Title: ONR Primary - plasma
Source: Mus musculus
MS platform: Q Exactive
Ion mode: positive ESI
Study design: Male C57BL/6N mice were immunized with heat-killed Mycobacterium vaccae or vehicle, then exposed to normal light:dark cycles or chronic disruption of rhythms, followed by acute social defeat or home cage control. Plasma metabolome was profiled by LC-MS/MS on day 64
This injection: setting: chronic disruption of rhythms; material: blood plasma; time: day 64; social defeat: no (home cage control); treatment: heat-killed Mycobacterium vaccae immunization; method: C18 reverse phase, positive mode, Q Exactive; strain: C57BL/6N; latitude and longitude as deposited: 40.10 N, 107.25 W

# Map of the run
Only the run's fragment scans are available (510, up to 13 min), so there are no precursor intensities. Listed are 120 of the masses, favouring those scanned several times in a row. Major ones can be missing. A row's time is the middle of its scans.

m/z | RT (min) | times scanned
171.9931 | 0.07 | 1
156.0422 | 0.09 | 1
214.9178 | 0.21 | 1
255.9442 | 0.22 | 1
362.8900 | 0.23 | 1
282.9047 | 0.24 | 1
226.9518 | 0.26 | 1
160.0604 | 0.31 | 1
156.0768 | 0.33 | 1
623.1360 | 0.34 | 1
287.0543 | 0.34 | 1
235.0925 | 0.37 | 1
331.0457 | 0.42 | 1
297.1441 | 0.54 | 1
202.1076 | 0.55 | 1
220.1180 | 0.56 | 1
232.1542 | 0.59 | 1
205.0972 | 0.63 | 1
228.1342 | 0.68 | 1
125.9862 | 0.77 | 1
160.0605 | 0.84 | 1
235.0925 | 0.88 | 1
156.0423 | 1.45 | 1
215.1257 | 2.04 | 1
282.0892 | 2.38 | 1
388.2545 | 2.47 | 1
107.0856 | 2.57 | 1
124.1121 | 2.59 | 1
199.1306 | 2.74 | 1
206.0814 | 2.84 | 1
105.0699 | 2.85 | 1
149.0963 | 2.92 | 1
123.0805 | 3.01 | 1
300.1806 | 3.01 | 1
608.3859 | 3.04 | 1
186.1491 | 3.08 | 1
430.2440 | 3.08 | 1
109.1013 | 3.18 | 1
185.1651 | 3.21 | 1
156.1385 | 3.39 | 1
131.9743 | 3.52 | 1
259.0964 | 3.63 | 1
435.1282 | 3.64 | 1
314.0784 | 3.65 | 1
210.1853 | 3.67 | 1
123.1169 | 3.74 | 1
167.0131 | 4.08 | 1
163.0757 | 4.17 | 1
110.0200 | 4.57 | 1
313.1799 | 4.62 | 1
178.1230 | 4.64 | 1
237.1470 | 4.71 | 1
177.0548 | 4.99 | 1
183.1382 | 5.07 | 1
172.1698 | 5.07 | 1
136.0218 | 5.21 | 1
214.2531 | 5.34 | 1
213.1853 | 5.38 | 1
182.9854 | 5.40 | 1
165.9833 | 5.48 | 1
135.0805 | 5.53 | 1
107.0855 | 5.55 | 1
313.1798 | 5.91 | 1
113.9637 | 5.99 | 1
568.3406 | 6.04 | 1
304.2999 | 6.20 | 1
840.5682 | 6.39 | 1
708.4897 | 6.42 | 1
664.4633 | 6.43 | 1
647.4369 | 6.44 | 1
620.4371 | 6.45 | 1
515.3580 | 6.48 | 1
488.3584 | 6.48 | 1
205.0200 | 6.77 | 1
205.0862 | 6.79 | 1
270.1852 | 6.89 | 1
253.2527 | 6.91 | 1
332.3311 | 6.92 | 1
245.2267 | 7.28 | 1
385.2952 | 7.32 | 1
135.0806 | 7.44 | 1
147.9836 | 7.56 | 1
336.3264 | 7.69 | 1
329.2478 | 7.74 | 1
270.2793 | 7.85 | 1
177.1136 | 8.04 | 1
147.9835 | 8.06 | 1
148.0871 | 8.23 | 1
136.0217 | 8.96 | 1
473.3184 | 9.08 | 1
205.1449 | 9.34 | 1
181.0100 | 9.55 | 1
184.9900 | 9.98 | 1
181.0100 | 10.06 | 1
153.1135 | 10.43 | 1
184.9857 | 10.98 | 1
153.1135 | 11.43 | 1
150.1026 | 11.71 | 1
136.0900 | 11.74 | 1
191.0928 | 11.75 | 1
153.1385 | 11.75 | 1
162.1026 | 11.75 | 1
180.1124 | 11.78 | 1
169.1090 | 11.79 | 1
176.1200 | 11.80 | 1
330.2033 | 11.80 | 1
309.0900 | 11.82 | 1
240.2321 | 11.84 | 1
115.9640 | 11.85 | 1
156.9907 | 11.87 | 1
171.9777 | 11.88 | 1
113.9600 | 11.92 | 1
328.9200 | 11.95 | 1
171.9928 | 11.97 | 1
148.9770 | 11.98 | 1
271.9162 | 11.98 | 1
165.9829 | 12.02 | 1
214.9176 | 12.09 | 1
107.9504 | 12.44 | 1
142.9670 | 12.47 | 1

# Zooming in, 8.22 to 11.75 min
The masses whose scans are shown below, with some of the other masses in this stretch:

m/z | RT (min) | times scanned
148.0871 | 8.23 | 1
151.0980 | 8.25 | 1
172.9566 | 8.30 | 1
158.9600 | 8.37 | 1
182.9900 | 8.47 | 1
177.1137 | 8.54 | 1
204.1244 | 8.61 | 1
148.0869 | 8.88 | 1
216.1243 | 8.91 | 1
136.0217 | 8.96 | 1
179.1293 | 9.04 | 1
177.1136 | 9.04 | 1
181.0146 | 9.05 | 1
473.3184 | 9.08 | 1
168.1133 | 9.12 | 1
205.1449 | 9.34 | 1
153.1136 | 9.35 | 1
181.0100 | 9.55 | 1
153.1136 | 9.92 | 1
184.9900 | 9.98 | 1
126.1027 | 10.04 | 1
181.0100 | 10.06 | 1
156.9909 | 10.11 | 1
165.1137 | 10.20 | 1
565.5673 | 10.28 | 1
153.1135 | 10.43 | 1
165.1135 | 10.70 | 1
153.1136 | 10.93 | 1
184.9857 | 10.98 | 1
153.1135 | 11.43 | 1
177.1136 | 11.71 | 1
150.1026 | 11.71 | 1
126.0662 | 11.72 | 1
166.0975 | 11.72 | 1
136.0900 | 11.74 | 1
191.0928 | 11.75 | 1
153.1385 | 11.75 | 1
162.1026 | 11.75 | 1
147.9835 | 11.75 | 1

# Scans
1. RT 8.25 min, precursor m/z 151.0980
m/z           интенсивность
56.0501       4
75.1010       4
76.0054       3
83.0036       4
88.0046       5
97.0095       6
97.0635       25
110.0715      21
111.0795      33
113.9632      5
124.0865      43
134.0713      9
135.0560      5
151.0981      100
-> Ion formula C7H11N4+; adduct and structure open.
Assigned peaks: 151.0981: C7H11N4+ precursor; 134.0713: C7H8N3+ (NH3 lost); 124.0865: C6H10N3+ (HCN lost); 110.0715: C5H8N3+ (C2H3N lost); 56.0501: C3H6N+ (C4H5N3 lost)

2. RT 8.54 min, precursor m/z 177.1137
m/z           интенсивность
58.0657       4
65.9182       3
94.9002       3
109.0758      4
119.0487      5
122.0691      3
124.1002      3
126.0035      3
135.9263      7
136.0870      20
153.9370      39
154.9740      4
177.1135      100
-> Ion formula probably C9H13N4+. This scan alone may not settle the call.

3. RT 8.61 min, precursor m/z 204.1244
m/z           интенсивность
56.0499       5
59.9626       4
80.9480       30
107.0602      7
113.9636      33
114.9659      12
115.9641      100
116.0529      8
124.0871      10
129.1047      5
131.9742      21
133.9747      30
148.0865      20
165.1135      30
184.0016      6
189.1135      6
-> Fragments with one fitting formula: 148.0865 C8H10N3+, 124.0871 C6H10N3+, 107.0602 C6H7N2+, 56.0499 C3H6N+.

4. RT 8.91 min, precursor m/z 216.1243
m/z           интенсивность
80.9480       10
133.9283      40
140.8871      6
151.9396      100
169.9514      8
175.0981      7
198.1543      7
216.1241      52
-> Likely inorganic or metal-containing ion.

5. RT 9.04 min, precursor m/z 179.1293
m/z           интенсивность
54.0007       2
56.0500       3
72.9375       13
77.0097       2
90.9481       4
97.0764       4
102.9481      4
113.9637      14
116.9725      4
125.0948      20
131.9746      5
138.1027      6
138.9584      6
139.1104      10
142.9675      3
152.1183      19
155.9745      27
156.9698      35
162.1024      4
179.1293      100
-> Ion formula C9H15N4+; adduct and structure open. This scan alone may not settle the call.

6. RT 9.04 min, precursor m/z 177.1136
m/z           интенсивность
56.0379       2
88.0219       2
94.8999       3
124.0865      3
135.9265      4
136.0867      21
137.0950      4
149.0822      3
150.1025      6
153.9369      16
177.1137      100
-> Ion formula probably C9H13N4+.
Assigned peaks: 177.1137: C9H13N4+ precursor; 150.1025: C8H12N3+ (HCN lost); 149.0822: C7H9N4+ (C2H4 lost); 137.0950: C7H11N3+•; 136.0867: C7H10N3+ (C2H3N lost); 124.0865: C6H10N3+ (C3H3N lost)

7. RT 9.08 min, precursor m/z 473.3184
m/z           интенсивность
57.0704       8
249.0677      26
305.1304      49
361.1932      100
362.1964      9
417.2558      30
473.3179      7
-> Likely formula C29H45O3P ([M+H]+, ion C29H46O3P+). Class: Benzene and substituted derivatives.
Structure candidates for C29H45O3P [M+H]+, most likely first: 0.25 CC(C)(C)c1ccc(OP(C)(=O)Oc2ccc(C(C)(C)C)cc2C(C)(C)C)c(C(C)(C)C)c1; 0.14 bis(2,4-ditert-butylphenyl) methyl phosphite, COP(Oc1ccc(C(C)(C)C)cc1C(C)(C)C)Oc1ccc(C(C)(C)C)cc1C(C)(C)C; 0.11 Cc1cc(C(C)(C)C)c(OP(O)Oc2ccc(C(C)(C)C)cc2C(C)(C)C)c(C(C)(C)C)c1; 0.50 none of these
Assigned peaks: 473.3179: C29H46O3P+ precursor; 417.2558: C25H38O3P+ (C4H8 lost); 361.1932: C21H30O3P+ (C8H16 lost); 305.1304: C17H22O3P+ (C12H24 lost); 249.0677: C13H14O3P+; 57.0704: C4H9+

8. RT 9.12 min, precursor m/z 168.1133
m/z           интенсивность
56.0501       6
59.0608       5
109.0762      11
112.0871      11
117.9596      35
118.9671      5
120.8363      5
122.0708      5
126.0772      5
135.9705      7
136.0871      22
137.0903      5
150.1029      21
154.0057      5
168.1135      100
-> Ion formula C8H14N3O+; adduct and structure open.
Structure candidates for C8H13N3O [M+H]+, most likely first: 0.16 CC(=O)N(C)CCc1c[nH]cn1 (in silico); 0.03 N-[2-(1H-imidazol-5-yl)ethyl]propanamide, CCC(=O)NCCc1cnc[nH]1 (in silico); 0.81 none of these
Assigned peaks: 168.1135: C8H14N3O+ precursor; 150.1029: C8H12N3+ (H2O lost); 136.0871: C7H10N3+ (CH4O lost); 122.0708: C6H8N3+ (C2H6O lost); 112.0871: C5H10N3+ (C3H4O lost); 109.0762: C6H9N2+ (C2H5NO lost); 59.0608: C2H7N2+ (C6H7NO lost); 56.0501: C3H6N+ (C5H8N2O lost)

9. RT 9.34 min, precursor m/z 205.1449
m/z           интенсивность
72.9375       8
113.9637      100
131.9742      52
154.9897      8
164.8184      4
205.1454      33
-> Likely inorganic or metal-containing ion.

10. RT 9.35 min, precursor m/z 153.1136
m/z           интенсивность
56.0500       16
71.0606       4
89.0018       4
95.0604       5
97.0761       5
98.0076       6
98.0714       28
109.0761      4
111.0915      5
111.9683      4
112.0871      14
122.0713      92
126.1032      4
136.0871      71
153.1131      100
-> Likely formula C7H12N4 ([M+H]+, ion C7H13N4+).
Assigned peaks: 153.1131: C7H13N4+ precursor; 136.0871: C7H10N3+ (NH3 lost); 126.1032: C6H12N3+ (HCN lost); 122.0713: C6H8N3+ (CH5N lost); 112.0871: C5H10N3+ (C2H3N lost); 111.0915: C6H11N2+ (CH2N2 lost); 109.0761: C6H9N2+ (CH4N2 lost); 98.0714: C4H8N3+ (C3H5N lost); 97.0761: C5H9N2+ (C2H4N2 lost); 95.0604: C5H7N2+ (C2H6N2 lost); 71.0606: C3H7N2+ (C4H6N2 lost); 56.0500: C3H6N+ (C4H7N3 lost)

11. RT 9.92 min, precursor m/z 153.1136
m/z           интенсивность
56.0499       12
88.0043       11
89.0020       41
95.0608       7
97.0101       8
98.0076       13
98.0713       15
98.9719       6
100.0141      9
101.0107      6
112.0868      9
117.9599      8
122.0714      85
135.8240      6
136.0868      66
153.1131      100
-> Likely formula C7H12N4 ([M+H]+, ion C7H13N4+).
Assigned peaks: 153.1131: C7H13N4+ precursor; 136.0868: C7H10N3+ (NH3 lost); 122.0714: C6H8N3+ (CH5N lost); 112.0868: C5H10N3+ (C2H3N lost); 98.0713: C4H8N3+ (C3H5N lost); 95.0608: C5H7N2+ (C2H6N2 lost); 56.0499: C3H6N+ (C4H7N3 lost)

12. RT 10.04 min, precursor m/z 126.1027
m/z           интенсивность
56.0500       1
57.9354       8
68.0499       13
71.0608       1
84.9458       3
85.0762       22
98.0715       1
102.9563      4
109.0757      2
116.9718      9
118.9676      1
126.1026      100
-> Ion formula C6H12N3+; adduct and structure open.
Assigned peaks: 126.1026: C6H12N3+ precursor; 109.0757: C6H9N2+ (NH3 lost); 98.0715: C4H8N3+ (C2H4 lost); 85.0762: C4H9N2+ (C2H3N lost); 71.0608: C3H7N2+ (C3H5N lost); 68.0499: C4H6N+ (C2H6N2 lost); 56.0500: C3H6N+ (C3H6N2 lost)

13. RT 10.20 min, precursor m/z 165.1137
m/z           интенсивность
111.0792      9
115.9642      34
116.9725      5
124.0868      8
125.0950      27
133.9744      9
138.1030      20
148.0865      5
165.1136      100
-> Ion formula probably C8H13N4+.
Structure candidates for C8H12N4 [M+H]+, most likely first: 0.23 Azobisisobutyronitrile, CC(C)(C#N)N=NC(C)(C)C#N; 0.77 none of these
Assigned peaks: 165.1136: C8H13N4+ precursor; 148.0865: C8H10N3+ (NH3 lost); 138.1030: C7H12N3+ (HCN lost); 124.0868: C6H10N3+ (C2H3N lost)

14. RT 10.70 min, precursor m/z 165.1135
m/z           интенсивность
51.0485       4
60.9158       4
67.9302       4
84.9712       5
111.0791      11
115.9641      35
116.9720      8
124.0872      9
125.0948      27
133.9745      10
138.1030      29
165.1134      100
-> Ion formula probably C8H13N4+. This ion alone may not settle the call.
Assigned peaks: 165.1134: C8H13N4+ precursor; 138.1030: C7H12N3+ (HCN lost); 124.0872: C6H10N3+ (C2H3N lost)

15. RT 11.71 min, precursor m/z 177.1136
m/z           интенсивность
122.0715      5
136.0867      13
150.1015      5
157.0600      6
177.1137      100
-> Ion formula C9H13N4+; adduct and structure open.
Assigned peaks: 177.1137: C9H13N4+ precursor; 136.0867: C7H10N3+ (C2H3N lost); 122.0715: C6H8N3+ (C3H5N lost)

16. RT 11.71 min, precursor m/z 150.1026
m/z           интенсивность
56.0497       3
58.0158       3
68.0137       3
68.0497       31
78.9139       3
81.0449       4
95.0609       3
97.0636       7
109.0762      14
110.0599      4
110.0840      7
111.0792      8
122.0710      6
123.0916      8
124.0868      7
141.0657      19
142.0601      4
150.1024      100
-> Ion formula C8H12N3+; adduct and structure open.
Assigned peaks: 150.1024: C8H12N3+ precursor; 124.0868: C6H10N3+ (C2H2 lost); 123.0916: C7H11N2+ (HCN lost); 122.0710: C6H8N3+ (C2H4 lost); 109.0762: C6H9N2+ (C2H3N lost); 95.0609: C5H7N2+ (C3H5N lost); 81.0449: C4H5N2+ (C4H7N lost); 68.0497: C4H6N+ (C4H6N2 lost); 56.0497: C3H6N+ (C5H6N2 lost)

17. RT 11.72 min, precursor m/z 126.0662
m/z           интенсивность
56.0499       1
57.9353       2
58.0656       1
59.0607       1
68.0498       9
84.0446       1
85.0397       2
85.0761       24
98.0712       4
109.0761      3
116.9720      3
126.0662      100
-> Likely formula C5H7N3O ([M+H]+, ion C5H8N3O+).

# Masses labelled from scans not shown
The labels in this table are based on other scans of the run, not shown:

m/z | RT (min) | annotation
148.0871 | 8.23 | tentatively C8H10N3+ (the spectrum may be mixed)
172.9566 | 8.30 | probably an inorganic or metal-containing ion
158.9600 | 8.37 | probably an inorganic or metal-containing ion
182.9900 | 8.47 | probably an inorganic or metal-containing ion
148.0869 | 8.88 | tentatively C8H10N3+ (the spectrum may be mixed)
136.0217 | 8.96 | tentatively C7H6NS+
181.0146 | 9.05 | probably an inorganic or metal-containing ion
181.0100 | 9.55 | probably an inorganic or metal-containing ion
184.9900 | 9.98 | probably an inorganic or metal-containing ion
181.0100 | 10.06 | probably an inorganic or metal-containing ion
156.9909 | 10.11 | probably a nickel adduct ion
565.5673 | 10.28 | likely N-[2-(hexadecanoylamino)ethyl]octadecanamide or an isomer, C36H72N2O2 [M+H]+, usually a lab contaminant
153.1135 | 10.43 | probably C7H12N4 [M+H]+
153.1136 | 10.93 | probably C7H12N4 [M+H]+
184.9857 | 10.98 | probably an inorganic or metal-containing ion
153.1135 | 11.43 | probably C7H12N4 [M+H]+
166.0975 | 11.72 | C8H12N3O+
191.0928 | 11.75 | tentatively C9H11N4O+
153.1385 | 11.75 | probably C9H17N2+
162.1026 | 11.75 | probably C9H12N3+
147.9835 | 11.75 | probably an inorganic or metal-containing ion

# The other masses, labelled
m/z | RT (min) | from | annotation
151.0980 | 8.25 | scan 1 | C7H11N4+
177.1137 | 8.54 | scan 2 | tentatively C9H13N4+
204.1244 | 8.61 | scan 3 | not assigned
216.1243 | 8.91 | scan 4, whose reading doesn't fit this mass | not assigned
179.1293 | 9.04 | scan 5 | probably C9H15N4+
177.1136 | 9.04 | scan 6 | tentatively C9H13N4+
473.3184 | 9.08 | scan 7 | probably C29H45O3P [M+H]+
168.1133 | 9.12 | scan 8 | C8H14N3O+
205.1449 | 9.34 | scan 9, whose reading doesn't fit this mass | not assigned
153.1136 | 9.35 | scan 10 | probably C7H12N4 [M+H]+
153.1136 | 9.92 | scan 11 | probably C7H12N4 [M+H]+
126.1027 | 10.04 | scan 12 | C6H12N3+
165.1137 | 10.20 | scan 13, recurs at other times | tentatively C8H13N4+ (perhaps background, or a peak's tail)
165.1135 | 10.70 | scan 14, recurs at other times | tentatively C8H13N4+ (perhaps background, or a peak's tail)
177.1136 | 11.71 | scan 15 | C9H13N4+
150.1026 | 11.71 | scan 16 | C8H12N3+
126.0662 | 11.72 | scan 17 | probably C5H7N3O [M+H]+
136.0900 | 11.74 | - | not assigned